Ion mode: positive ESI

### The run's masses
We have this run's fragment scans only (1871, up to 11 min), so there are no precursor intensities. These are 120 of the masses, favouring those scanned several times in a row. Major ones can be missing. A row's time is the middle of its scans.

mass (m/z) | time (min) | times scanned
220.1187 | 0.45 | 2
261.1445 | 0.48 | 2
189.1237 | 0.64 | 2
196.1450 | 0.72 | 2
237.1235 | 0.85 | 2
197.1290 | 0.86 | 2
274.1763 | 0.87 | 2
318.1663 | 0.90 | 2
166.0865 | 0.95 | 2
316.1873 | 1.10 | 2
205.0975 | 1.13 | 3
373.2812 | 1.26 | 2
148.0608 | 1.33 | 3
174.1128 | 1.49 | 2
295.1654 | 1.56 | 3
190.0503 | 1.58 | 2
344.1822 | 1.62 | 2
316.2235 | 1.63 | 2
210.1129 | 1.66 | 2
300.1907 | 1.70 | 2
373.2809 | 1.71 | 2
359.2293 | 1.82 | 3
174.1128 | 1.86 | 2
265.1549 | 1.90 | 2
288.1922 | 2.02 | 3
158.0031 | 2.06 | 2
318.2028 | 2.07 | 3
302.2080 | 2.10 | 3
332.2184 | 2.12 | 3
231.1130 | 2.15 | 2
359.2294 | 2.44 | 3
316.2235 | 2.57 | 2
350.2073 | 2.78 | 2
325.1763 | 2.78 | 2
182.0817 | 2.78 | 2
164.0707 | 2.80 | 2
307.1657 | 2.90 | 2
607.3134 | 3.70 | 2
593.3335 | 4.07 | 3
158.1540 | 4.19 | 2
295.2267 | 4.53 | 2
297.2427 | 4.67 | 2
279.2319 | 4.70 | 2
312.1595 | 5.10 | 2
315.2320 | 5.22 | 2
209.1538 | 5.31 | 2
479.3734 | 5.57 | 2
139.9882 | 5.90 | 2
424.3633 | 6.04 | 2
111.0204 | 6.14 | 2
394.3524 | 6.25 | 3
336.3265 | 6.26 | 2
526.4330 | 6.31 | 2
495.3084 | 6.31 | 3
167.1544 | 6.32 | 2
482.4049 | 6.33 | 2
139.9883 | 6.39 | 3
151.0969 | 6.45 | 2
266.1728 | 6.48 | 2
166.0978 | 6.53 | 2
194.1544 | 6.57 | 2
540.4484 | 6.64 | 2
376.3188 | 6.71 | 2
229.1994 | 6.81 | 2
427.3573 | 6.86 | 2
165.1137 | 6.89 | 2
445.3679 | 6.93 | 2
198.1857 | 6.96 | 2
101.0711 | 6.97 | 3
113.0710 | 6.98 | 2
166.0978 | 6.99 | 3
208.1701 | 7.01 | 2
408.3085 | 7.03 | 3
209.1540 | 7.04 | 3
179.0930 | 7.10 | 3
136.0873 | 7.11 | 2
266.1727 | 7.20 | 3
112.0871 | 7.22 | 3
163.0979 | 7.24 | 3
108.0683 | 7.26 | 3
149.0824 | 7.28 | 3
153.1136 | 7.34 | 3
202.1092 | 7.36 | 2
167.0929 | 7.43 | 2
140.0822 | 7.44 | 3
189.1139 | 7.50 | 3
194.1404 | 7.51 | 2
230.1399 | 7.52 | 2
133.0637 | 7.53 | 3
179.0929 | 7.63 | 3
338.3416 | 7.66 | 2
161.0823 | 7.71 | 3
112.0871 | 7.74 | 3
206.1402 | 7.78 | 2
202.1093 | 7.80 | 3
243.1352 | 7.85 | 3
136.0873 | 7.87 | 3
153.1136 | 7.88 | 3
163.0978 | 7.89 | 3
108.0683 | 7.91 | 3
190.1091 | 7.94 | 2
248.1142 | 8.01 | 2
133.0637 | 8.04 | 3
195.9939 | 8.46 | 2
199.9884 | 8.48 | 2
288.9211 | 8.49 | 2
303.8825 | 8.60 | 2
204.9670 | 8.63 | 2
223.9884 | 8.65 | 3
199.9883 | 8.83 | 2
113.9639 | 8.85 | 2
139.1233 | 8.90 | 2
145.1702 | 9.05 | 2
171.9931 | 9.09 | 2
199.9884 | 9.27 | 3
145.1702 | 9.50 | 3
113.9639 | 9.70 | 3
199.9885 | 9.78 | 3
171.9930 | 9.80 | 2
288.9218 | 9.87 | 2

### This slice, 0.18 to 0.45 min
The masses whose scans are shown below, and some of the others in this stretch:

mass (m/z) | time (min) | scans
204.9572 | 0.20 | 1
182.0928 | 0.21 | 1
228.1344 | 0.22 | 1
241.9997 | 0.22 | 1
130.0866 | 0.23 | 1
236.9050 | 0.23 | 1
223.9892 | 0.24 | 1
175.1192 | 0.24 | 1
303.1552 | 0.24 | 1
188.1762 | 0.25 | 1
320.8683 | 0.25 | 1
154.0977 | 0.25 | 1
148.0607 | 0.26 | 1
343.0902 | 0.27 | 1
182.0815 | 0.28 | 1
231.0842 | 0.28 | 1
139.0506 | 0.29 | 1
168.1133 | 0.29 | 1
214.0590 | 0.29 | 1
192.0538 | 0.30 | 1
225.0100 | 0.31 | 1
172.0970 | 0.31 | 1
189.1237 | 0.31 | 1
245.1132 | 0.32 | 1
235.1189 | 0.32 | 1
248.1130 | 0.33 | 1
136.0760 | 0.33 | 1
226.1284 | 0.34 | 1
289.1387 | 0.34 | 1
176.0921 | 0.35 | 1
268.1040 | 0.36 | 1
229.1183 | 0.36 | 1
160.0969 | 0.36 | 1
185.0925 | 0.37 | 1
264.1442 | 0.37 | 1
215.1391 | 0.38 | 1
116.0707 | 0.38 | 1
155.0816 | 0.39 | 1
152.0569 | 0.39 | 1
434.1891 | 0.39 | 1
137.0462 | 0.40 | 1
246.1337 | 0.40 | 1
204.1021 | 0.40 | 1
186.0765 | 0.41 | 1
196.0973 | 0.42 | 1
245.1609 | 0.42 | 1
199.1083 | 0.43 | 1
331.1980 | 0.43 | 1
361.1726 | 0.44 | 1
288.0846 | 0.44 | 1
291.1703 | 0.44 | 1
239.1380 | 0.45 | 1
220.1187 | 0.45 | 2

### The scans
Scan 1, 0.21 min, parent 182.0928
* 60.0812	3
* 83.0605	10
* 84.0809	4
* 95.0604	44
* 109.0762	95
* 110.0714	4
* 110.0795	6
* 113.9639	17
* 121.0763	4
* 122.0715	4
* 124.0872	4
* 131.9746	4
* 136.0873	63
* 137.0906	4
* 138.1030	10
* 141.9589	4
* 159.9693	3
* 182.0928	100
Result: Ion C8H12N3O2+, likely [M+H]+ of C8H11N3O2; structure open.
Structure candidates for C8H11N3O2 [M+H]+, most likely first: CC1NC(C(=O)O)Cc2[nH]cnc21: 0.34 | CC1(C(=O)O)Cc2nc[nH]c2CN1: 0.05 | something else: 0.61
Assigned peaks: 83.0605: C4H7N2+ loss of C4H5NO2 | 84.0809: C5H10N+ loss of C3H2N2O2 | 95.0604: C5H7N2+ loss of C3H5NO2 | 109.0762: C6H9N2+ loss of C2H3NO2 | 110.0714: C5H8N3+ loss of C3H4O2 | 122.0715: C6H8N3+ loss of C2H4O2 | 136.0873: C7H10N3+ loss of CH2O2 | 138.1030: C7H12N3+ loss of CO2 | 182.0928: C8H12N3O2+ (precursor)

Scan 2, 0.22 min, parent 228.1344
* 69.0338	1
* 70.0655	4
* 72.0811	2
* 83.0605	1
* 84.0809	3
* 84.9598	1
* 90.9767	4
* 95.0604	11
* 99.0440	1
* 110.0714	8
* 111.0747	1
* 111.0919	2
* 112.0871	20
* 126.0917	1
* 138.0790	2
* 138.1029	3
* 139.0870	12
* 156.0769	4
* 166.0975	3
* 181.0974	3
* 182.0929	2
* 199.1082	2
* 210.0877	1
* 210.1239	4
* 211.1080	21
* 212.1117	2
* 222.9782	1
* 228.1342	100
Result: Ion C10H18N3O3+, likely [M+H]+ of C10H17N3O3; structure open.
Structure candidates for C10H17N3O3 [M+H]+, most likely first: NCCc1cn(C2CC(O)C(CO)O2)cn1 (in silico): 0.20 | something else: 0.80
Assigned peaks: 69.0338: C4H5O+ | 70.0655: C4H8N+ | 72.0811: C4H10N+ | 83.0605: C4H7N2+ | 84.0809: C5H10N+ | 95.0604: C5H7N2+ | 99.0440: C5H7O2+ | 110.0714: C5H8N3+ | 111.0919: C6H11N2+ | 112.0871: C5H10N3+ | 126.0917: C7H12NO+ | 138.1029: C7H12N3+ loss of C3H6O3 | 139.0870: C7H11N2O+ loss of C3H7NO2 | 156.0769: C6H10N3O2+ loss of C4H8O | 166.0975: C8H12N3O+ loss of C2H6O2 | 181.0974: C9H13N2O2+ loss of CH5NO | 182.0929: C8H12N3O2+ loss of C2H6O | 199.1082: C9H15N2O3+ loss of CH3N | 210.1239: C10H16N3O2+ loss of H2O | 211.1080: C10H15N2O3+ loss of NH3 | 228.1342: C10H18N3O3+ (precursor)

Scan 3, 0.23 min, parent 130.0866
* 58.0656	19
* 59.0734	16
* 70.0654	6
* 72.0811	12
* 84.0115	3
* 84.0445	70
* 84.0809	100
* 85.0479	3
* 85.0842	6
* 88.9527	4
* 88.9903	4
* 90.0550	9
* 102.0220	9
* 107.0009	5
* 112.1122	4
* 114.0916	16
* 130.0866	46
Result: Tentatively Pipecolic acid, O=C(O)C1CCCCN1 (C6H11NO2, [M+H]+). Class: Carboxylic acids and derivatives.
Structure candidates for C6H11NO2 [M+H]+, most likely first: Pipecolic acid, O=C(O)C1CCCCN1: 0.66 | something else: 0.34
Assigned peaks: 58.0656: C3H8N+ loss of C3H4O2 | 70.0654: C4H8N+ loss of C2H4O2 | 72.0811: C4H10N+ loss of C2H2O2 | 84.0445: C4H6NO+ loss of C2H6O | 84.0809: C5H10N+ loss of CH2O2 | 90.0550: C3H8NO2+ loss of C3H4 | 130.0866: C6H12NO2+ (precursor)

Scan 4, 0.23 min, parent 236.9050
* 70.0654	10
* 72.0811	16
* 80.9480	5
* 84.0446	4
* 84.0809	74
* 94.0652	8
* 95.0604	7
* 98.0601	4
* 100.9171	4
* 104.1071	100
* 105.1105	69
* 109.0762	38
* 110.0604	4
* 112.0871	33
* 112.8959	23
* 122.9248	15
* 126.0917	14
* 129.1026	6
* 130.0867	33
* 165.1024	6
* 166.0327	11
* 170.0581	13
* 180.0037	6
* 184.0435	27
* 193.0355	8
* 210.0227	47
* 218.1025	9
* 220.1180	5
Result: No formula scored well. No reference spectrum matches.

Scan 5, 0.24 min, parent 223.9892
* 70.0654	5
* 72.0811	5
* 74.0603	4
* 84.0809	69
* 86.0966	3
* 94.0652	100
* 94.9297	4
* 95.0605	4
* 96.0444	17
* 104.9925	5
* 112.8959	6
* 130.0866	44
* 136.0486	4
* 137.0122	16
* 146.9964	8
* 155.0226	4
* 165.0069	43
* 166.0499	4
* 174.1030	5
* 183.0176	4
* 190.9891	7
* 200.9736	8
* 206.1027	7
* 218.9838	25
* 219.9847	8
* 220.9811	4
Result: Likely inorganic or metal-containing ion. This scan alone may not settle the call.

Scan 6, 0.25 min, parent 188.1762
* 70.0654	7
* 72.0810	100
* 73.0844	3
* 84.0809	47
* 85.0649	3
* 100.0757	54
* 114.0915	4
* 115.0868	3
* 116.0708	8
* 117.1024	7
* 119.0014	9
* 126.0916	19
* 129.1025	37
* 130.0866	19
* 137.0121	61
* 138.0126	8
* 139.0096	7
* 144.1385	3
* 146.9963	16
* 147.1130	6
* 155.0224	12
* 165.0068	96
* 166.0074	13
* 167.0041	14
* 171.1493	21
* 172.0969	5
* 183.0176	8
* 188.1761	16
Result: Ion C9H22N3O+, likely [M+H]+ of C9H21N3O; structure open.
Structure candidates for C9H21N3O [M+H]+, most likely first: N1-Acetylspermidine, CC(=O)NCCCNCCCCN: 0.28 | something else: 0.72
Assigned peaks: 70.0654: C4H8N+ | 72.0810: C4H10N+ | 84.0809: C5H10N+ | 100.0757: C5H10NO+ loss of C4H12N2 | 117.1024: C5H13N2O+ loss of C4H9N | 129.1025: C6H13N2O+ loss of C3H9N | 171.1493: C9H19N2O+ loss of NH3 | 188.1761: C9H22N3O+ (precursor)

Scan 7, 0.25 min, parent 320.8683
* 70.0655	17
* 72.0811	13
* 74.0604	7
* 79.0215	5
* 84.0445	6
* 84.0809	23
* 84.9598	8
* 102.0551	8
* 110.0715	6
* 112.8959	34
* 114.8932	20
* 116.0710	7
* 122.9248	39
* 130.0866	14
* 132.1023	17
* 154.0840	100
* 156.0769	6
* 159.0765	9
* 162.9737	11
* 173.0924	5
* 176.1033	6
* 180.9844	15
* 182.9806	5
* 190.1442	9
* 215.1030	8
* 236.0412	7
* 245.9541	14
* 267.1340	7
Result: Fragments with one fitting formula: 116.0710 C5H10NO2+, 110.0715 C5H8N3+, 102.0551 C4H8NO2+, 84.0809 C5H10N+, 84.0445 C4H6NO+, 74.0604 C3H8NO+, 72.0811 C4H10N+, 70.0655 C4H8N+. No formula scored well. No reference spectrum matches.

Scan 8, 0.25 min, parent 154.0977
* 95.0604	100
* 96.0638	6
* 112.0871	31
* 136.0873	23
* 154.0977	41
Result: [M+H]+ of C7H11N3O, probably N-Acetylhistamine, CC(=O)NCCc1c[nH]cn1.
Structure candidates for C7H11N3O [M+H]+, most likely first: N-Acetylhistamine, CC(=O)NCCc1c[nH]cn1: 0.88 | something else: 0.12
Assigned peaks: 95.0604: C5H7N2+ loss of C2H5NO | 112.0871: C5H10N3+ loss of C2H2O | 136.0873: C7H10N3+ loss of H2O | 154.0977: C7H12N3O+ (precursor)

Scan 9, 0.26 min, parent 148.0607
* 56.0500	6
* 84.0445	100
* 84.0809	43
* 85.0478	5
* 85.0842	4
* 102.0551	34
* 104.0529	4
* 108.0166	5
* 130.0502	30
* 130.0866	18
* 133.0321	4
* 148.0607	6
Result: Level 3: C5H9NO4 | [M+H]+ | glutamic acid or isomer | NC(CCC(=O)O)C(=O)O. Class: Carboxylic acids and derivatives.
Assigned peaks: 56.0500: C3H6N+ loss of C2H4O4 | 84.0445: C4H6NO+ loss of CH2O2 + H2O | 102.0551: C4H8NO2+ loss of CH2O2 | 130.0502: C5H8NO3+ loss of H2O | 148.0607: C5H10NO4+ (precursor)

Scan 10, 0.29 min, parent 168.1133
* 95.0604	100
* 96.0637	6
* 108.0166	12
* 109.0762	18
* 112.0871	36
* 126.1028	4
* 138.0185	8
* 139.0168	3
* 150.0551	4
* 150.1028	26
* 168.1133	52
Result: [M+H]+ of C8H13N3O; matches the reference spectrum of CCC(=O)NCCc1c[nH]cn1.
Assigned peaks: 95.0604: C5H7N2+ loss of C3H7NO | 109.0762: C6H9N2+ loss of C2H5NO | 112.0871: C5H10N3+ loss of C3H4O | 126.1028: C6H12N3+ loss of C2H2O | 150.1028: C8H12N3+ loss of H2O | 168.1133: C8H14N3O+ (precursor)

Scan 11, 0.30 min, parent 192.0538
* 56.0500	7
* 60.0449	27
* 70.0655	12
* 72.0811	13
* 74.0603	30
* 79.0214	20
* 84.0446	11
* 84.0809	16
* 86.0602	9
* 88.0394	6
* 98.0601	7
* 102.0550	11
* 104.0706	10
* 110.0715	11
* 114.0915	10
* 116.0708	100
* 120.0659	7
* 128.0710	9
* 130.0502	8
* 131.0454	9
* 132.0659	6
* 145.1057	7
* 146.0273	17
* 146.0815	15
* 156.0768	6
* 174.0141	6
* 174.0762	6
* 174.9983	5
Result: Comes out with scan 8, and together they fit one molecule, C7H11N3O, as [M+H]+ there and [M+K]+ here. Going by this scan only: Fragments with one fitting formula: 156.0768 C6H10N3O2+, 128.0710 C6H10NO2+, 116.0708 C5H10NO2+, 110.0715 C5H8N3+, 104.0706 C4H10NO2+, 102.0550 C4H8NO2+, 98.0601 C5H8NO+, 88.0394 C3H6NO2+, 86.0602 C4H8NO+, 84.0809 C5H10N+, 84.0446 C4H6NO+, 74.0603 C3H8NO+, 72.0811 C4H10N+, 70.0655 C4H8N+, 60.0449 C2H6NO+, 56.0500 C3H6N+. No formula scored well. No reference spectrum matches.

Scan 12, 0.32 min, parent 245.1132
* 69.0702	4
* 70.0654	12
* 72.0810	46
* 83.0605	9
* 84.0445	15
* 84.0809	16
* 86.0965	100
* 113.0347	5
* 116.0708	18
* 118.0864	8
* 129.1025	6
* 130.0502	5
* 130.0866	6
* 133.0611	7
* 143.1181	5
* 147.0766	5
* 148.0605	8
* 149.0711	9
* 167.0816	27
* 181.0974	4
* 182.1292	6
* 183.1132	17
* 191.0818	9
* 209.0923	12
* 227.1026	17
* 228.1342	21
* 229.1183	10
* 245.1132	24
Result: Ion C10H17N2O5+, likely [M+H]+ of C10H16N2O5; structure open. Class: Carboxylic acids and derivatives.
Structure candidates for C10H16N2O5 [M+H]+, most likely first: Prolylglutamic acid, O=C(O)CCC(NC(=O)C1CCCN1)C(=O)O: 0.11 | something else: 0.89
Assigned peaks: 69.0702: C5H9+ | 70.0654: C4H8N+ | 72.0810: C4H10N+ | 83.0605: C4H7N2+ | 84.0445: C4H6NO+ | 84.0809: C5H10N+ | 86.0965: C5H12N+ | 113.0347: C4H5N2O2+ | 116.0708: C5H10NO2+ | 118.0864: C5H12NO2+ | 129.1025: C6H13N2O+ | 130.0502: C5H8NO3+ | 130.0866: C6H12NO2+ | 133.0611: C4H9N2O3+ | 143.1181: C7H15N2O+ | 147.0766: C5H11N2O3+ loss of C5H6O2 | 148.0605: C5H10NO4+ loss of C5H7NO | 149.0711: C8H9N2O+ | 167.0816: C8H11N2O2+ loss of C2H6O3 | 181.0974: C9H13N2O2+ loss of CH2O2 + H2O | 183.1132: C9H15N2O2+ loss of CH2O3 | 191.0818: C10H11N2O2+ loss of 3 H2O | 209.0923: C10H13N2O3+ loss of 2 H2O | 227.1026: C10H15N2O4+ loss of H2O | 245.1132: C10H17N2O5+ (precursor)

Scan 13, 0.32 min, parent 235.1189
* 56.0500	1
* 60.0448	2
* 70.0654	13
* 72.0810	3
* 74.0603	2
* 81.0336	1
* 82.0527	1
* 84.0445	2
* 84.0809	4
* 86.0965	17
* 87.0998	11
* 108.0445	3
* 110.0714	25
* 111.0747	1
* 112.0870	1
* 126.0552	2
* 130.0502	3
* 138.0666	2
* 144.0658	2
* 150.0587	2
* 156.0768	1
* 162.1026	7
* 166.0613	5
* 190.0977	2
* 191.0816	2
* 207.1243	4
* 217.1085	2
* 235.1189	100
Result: The ion is C11H15N4O2+. Class: Carboxylic acids and derivatives.
Assigned peaks: 56.0500: C3H6N+ | 60.0448: C2H6NO+ | 70.0654: C4H8N+ | 72.0810: C4H10N+ | 74.0603: C3H8NO+ | 81.0336: C5H5O+ | 84.0445: C4H6NO+ | 84.0809: C5H10N+ | 86.0965: C5H12N+ | 108.0445: C6H6NO+ | 110.0714: C5H8N3+ | 112.0870: C5H10N3+ | 126.0552: C6H8NO2+ | 138.0666: C6H8N3O+ loss of C5H7NO | 156.0768: C6H10N3O2+ loss of C5H5N | 162.1026: C9H12N3+ loss of C2H3NO2 | 166.0613: C7H8N3O2+ loss of C4H7N | 190.0977: C10H12N3O+ loss of CH3NO | 191.0816: C10H11N2O2+ loss of CH4N2 | 207.1243: C10H15N4O+ loss of CO | 217.1085: C11H13N4O+ loss of H2O | 235.1189: C11H15N4O2+ (precursor)

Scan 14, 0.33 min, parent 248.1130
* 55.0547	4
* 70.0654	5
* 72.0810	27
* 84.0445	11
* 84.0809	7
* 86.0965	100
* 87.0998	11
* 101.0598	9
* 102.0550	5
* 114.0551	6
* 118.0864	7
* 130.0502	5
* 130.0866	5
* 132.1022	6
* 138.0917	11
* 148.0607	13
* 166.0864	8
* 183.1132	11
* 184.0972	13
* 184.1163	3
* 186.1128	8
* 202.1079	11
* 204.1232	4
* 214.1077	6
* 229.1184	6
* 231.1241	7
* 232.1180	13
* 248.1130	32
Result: Ion C10H18NO6+, likely [M+H]+ of C10H17NO6; structure open. Class: Carboxylic acids and derivatives.
Assigned peaks: 70.0654: C4H8N+ | 72.0810: C4H10N+ | 84.0445: C4H6NO+ | 84.0809: C5H10N+ | 86.0965: C5H12N+ | 101.0598: C5H9O2+ | 102.0550: C4H8NO2+ | 114.0551: C5H8NO2+ | 118.0864: C5H12NO2+ | 130.0502: C5H8NO3+ | 130.0866: C6H12NO2+ | 132.1022: C6H14NO2+ | 138.0917: C8H12NO+ | 148.0607: C5H10NO4+ | 166.0864: C9H12NO2+ | 184.0972: C9H14NO3+ loss of CH2O2 + H2O | 186.1128: C9H16NO3+ loss of CH2O3 | 202.1079: C9H16NO4+ loss of CH2O2 | 204.1232: C9H18NO4+ loss of CO2 | 248.1130: C10H18NO6+ (precursor)

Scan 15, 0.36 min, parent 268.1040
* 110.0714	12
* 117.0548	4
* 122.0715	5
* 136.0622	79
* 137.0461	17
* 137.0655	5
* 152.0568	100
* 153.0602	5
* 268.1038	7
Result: Ion C10H14N5O4+, likely [M+H]+ of C10H13N5O4; structure open. Class: Purine nucleosides.
Structure candidates for C10H13N5O4 [M+H]+, most likely first: 2'-Deoxyguanosine, N=c1nc(O)c2ncn(C3CC(O)C(CO)O3)c2[nH]1: 0.14 | something else: 0.86
Assigned peaks: 110.0714: C5H8N3+ | 117.0548: C5H9O3+ | 122.0715: C6H8N3+ | 136.0622: C5H6N5+ | 137.0461: C5H5N4O+ | 152.0568: C5H6N5O+ | 268.1038: C10H14N5O4+ (precursor)

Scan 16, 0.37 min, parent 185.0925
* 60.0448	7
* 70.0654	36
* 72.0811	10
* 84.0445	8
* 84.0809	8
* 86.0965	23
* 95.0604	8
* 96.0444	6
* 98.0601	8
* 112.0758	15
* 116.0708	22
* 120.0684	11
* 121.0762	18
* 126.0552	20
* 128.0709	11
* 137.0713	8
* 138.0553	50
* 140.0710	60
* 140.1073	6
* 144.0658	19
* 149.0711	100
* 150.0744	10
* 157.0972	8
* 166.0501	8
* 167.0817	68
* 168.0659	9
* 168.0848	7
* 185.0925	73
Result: Ion C8H13N2O3+, likely [M+H]+ of C8H12N2O3; structure open.
Assigned peaks: 60.0448: C2H6NO+ | 70.0654: C4H8N+ | 72.0811: C4H10N+ | 84.0445: C4H6NO+ | 84.0809: C5H10N+ | 86.0965: C5H12N+ loss of C3HNO3 | 95.0604: C5H7N2+ loss of C3H6O3 | 96.0444: C5H6NO+ loss of C3H7NO2 | 98.0601: C5H8NO+ loss of C3H5NO2 | 112.0758: C6H10NO+ loss of C2H3NO2 | 116.0708: C5H10NO2+ loss of C3H3NO | 120.0684: C7H8N2+• | 121.0762: C7H9N2+ loss of CH2O2 + H2O | 126.0552: C6H8NO2+ loss of C2H5NO | 128.0709: C6H10NO2+ loss of C2H3NO | 137.0713: C7H9N2O+ loss of CH4O2 | 138.0553: C7H8NO2+ loss of CH5NO | 140.0710: C7H10NO2+ loss of CH3NO | 144.0658: C6H10NO3+ loss of C2H3N | 149.0711: C8H9N2O+ loss of 2 H2O | 157.0972: C7H13N2O2+ loss of CO | 167.0817: C8H11N2O2+ loss of H2O | 168.0659: C8H10NO3+ loss of NH3 | 185.0925: C8H13N2O3+ (precursor)

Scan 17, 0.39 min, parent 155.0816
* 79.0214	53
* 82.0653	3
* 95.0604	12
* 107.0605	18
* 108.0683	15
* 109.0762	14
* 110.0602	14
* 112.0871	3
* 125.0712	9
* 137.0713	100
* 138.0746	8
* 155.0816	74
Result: Ion C7H11N2O2+, likely [M+H]+ of C7H10N2O2; structure open.
Assigned peaks: 95.0604: C5H7N2+ loss of C2H4O2 | 107.0605: C6H7N2+ loss of CH4O2 | 108.0683: C6H8N2+• | 109.0762: C6H9N2+ loss of CH2O2 | 110.0602: C6H8NO+ loss of CH3NO | 125.0712: C6H9N2O+ loss of CH2O | 137.0713: C7H9N2O+ loss of H2O | 155.0816: C7H11N2O2+ (precursor)

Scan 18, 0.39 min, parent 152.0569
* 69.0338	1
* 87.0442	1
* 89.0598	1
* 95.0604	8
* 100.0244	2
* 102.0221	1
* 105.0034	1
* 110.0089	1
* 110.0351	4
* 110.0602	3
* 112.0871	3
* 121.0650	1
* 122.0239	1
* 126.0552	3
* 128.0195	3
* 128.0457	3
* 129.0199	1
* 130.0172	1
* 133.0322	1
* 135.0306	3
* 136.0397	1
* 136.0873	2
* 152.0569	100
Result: Best ion formula, uncertain: C5H6N5O+.

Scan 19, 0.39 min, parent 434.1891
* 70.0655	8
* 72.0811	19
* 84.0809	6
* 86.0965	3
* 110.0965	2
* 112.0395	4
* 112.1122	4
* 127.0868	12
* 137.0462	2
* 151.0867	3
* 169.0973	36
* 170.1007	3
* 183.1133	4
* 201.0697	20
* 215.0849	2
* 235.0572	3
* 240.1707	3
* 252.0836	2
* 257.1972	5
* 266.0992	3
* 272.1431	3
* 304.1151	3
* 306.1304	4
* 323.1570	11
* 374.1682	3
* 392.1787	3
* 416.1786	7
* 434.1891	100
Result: Ion C17H32N5O4S2+, likely [M+H]+ of C17H31N5O4S2; structure open. Class: Carboxylic acids and derivatives.
Assigned peaks: 70.0655: C4H8N+ | 72.0811: C4H10N+ | 84.0809: C5H10N+ | 86.0965: C5H12N+ | 110.0965: C7H12N+ | 112.0395: C5H6NO2+ | 112.1122: C7H14N+ | 127.0868: C6H11N2O+ | 151.0867: C8H11N2O+ | 169.0973: C8H13N2O2+ | 183.1133: C9H15N2O2+ | 215.0849: C9H15N2O2S+ | 240.1707: C12H22N3O2+ | 257.1972: C12H25N4O2+ | 266.0992: C9H20N3O2S2+ | 272.1431: C12H22N3O2S+ | 304.1151: C12H22N3O2S2+ | 306.1304: C12H24N3O2S2+ | 323.1570: C12H27N4O2S2+ | 374.1682: C15H28N5O2S2+ loss of C2H4O2 | 392.1787: C15H30N5O3S2+ loss of C2H2O | 416.1786: C17H30N5O3S2+ loss of H2O | 434.1891: C17H32N5O4S2+ (precursor)

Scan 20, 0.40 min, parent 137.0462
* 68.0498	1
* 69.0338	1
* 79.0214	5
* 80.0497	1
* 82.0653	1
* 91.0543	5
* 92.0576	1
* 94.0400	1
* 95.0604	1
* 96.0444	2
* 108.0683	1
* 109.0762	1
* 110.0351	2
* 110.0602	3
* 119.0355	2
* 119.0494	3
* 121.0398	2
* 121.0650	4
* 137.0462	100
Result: The ion is C5H5N4O+.

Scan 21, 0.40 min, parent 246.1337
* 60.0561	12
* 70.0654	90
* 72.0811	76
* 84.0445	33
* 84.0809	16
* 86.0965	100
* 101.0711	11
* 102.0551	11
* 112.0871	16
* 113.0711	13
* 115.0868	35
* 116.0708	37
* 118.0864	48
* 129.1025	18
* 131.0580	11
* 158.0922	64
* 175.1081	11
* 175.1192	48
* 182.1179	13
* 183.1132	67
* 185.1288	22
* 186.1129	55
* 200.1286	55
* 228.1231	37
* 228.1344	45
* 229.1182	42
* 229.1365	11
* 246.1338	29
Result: Ion C11H20NO5+, likely [M+H]+ of C11H19NO5; structure open. Class: Carboxylic acids and derivatives.
Assigned peaks: 70.0654: C4H8N+ | 72.0811: C4H10N+ | 84.0445: C4H6NO+ | 84.0809: C5H10N+ | 86.0965: C5H12N+ | 102.0551: C4H8NO2+ | 116.0708: C5H10NO2+ | 118.0864: C5H12NO2+ | 182.1179: C10H16NO2+ loss of CH2O2 + H2O | 186.1129: C9H16NO3+ loss of C2H4O2 | 200.1286: C10H18NO3+ loss of CH2O2 | 228.1231: C11H18NO4+ loss of H2O | 246.1338: C11H20NO5+ (precursor)

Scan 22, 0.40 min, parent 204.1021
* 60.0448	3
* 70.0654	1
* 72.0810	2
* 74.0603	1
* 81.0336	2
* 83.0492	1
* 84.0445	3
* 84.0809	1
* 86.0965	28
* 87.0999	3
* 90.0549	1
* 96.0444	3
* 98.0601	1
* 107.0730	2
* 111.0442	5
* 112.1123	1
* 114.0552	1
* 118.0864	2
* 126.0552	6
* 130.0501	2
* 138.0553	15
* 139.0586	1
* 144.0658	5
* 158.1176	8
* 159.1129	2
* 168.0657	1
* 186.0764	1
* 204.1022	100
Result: Best ion formula, uncertain: C12H14NO2+.

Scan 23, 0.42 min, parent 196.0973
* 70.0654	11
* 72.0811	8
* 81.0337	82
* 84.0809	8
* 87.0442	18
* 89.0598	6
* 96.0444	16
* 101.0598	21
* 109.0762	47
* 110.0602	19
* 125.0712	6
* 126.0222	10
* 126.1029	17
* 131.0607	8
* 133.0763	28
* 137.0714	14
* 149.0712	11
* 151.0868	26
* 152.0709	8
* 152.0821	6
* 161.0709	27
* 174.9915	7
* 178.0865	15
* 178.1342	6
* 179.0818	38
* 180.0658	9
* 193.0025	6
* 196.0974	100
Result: Best ion formula, uncertain: C10H14NO3+.

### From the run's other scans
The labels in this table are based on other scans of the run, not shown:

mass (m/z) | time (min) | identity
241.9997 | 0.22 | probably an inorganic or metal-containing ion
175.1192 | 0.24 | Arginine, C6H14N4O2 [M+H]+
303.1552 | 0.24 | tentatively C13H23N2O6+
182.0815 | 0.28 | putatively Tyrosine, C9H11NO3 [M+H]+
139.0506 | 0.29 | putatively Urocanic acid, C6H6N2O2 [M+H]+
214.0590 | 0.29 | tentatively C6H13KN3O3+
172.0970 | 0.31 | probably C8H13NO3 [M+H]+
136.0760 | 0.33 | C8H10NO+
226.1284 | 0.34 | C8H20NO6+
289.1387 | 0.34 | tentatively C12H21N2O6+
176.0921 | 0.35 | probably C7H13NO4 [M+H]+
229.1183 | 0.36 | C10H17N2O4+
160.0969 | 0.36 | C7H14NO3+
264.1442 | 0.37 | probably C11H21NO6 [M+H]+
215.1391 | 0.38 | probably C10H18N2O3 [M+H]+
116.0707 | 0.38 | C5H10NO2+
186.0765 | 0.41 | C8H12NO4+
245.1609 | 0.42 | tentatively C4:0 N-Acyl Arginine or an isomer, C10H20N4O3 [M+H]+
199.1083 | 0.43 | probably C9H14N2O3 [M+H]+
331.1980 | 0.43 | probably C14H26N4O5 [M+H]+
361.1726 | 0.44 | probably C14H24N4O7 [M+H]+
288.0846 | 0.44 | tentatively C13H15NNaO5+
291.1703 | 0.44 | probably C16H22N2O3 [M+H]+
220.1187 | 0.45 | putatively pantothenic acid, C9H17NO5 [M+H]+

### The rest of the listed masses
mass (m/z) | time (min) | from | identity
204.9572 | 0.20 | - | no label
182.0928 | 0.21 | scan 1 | probably C8H11N3O2 [M+H]+
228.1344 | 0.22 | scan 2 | probably C10H17N3O3 [M+H]+
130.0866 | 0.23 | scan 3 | tentatively Pipecolic acid, C6H11NO2 [M+H]+
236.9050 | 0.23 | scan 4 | no label
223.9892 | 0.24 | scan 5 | probably an inorganic or metal-containing ion
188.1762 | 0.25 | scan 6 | probably C9H21N3O [M+H]+
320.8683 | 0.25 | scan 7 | no label
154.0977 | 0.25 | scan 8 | likely N-Acetylhistamine, C7H11N3O [M+H]+
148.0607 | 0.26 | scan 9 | tentatively glutamic acid or an isomer, C5H9NO4 [M+H]+
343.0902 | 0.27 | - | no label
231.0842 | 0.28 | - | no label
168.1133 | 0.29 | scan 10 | putatively CCC(=O)NCCc1c[nH]cn1, C8H13N3O [M+H]+
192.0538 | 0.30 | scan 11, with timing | probably [M+K]+ of the molecule that gives 154.0977 (likely N-Acetylhistamine)
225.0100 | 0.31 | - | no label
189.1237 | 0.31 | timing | probably [M+NH4]+ of the molecule that gives 172.0970 (C8H13NO3)
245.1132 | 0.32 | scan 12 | probably C10H16N2O5 [M+H]+
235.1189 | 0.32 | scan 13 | C11H15N4O2+
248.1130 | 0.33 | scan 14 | probably C10H17NO6 [M+H]+
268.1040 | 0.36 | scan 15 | probably C10H13N5O4 [M+H]+
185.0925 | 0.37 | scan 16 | probably C8H12N2O3 [M+H]+
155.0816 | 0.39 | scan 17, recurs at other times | probably C7H10N2O2 [M+H]+ (perhaps background, or a peak's tail)
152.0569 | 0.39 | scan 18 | tentatively C5H6N5O+
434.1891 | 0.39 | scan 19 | probably C17H31N5O4S2 [M+H]+
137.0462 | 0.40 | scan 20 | probably C5H5N4O+
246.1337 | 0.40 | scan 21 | probably C11H19NO5 [M+H]+
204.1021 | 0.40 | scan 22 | tentatively C12H14NO2+
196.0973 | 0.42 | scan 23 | tentatively C10H14NO3+
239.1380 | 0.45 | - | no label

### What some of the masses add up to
- At 0.25 min, 2 masses probably come from one molecule, likely N-Acetylhistamine (C7H11N3O): 154.0977 [M+H]+ and 192.0538 [M+K]+.
- At 0.31 min, 2 masses probably come from one molecule, C8H13NO3: 172.0970 [M+H]+ and 189.1237 [M+NH4]+.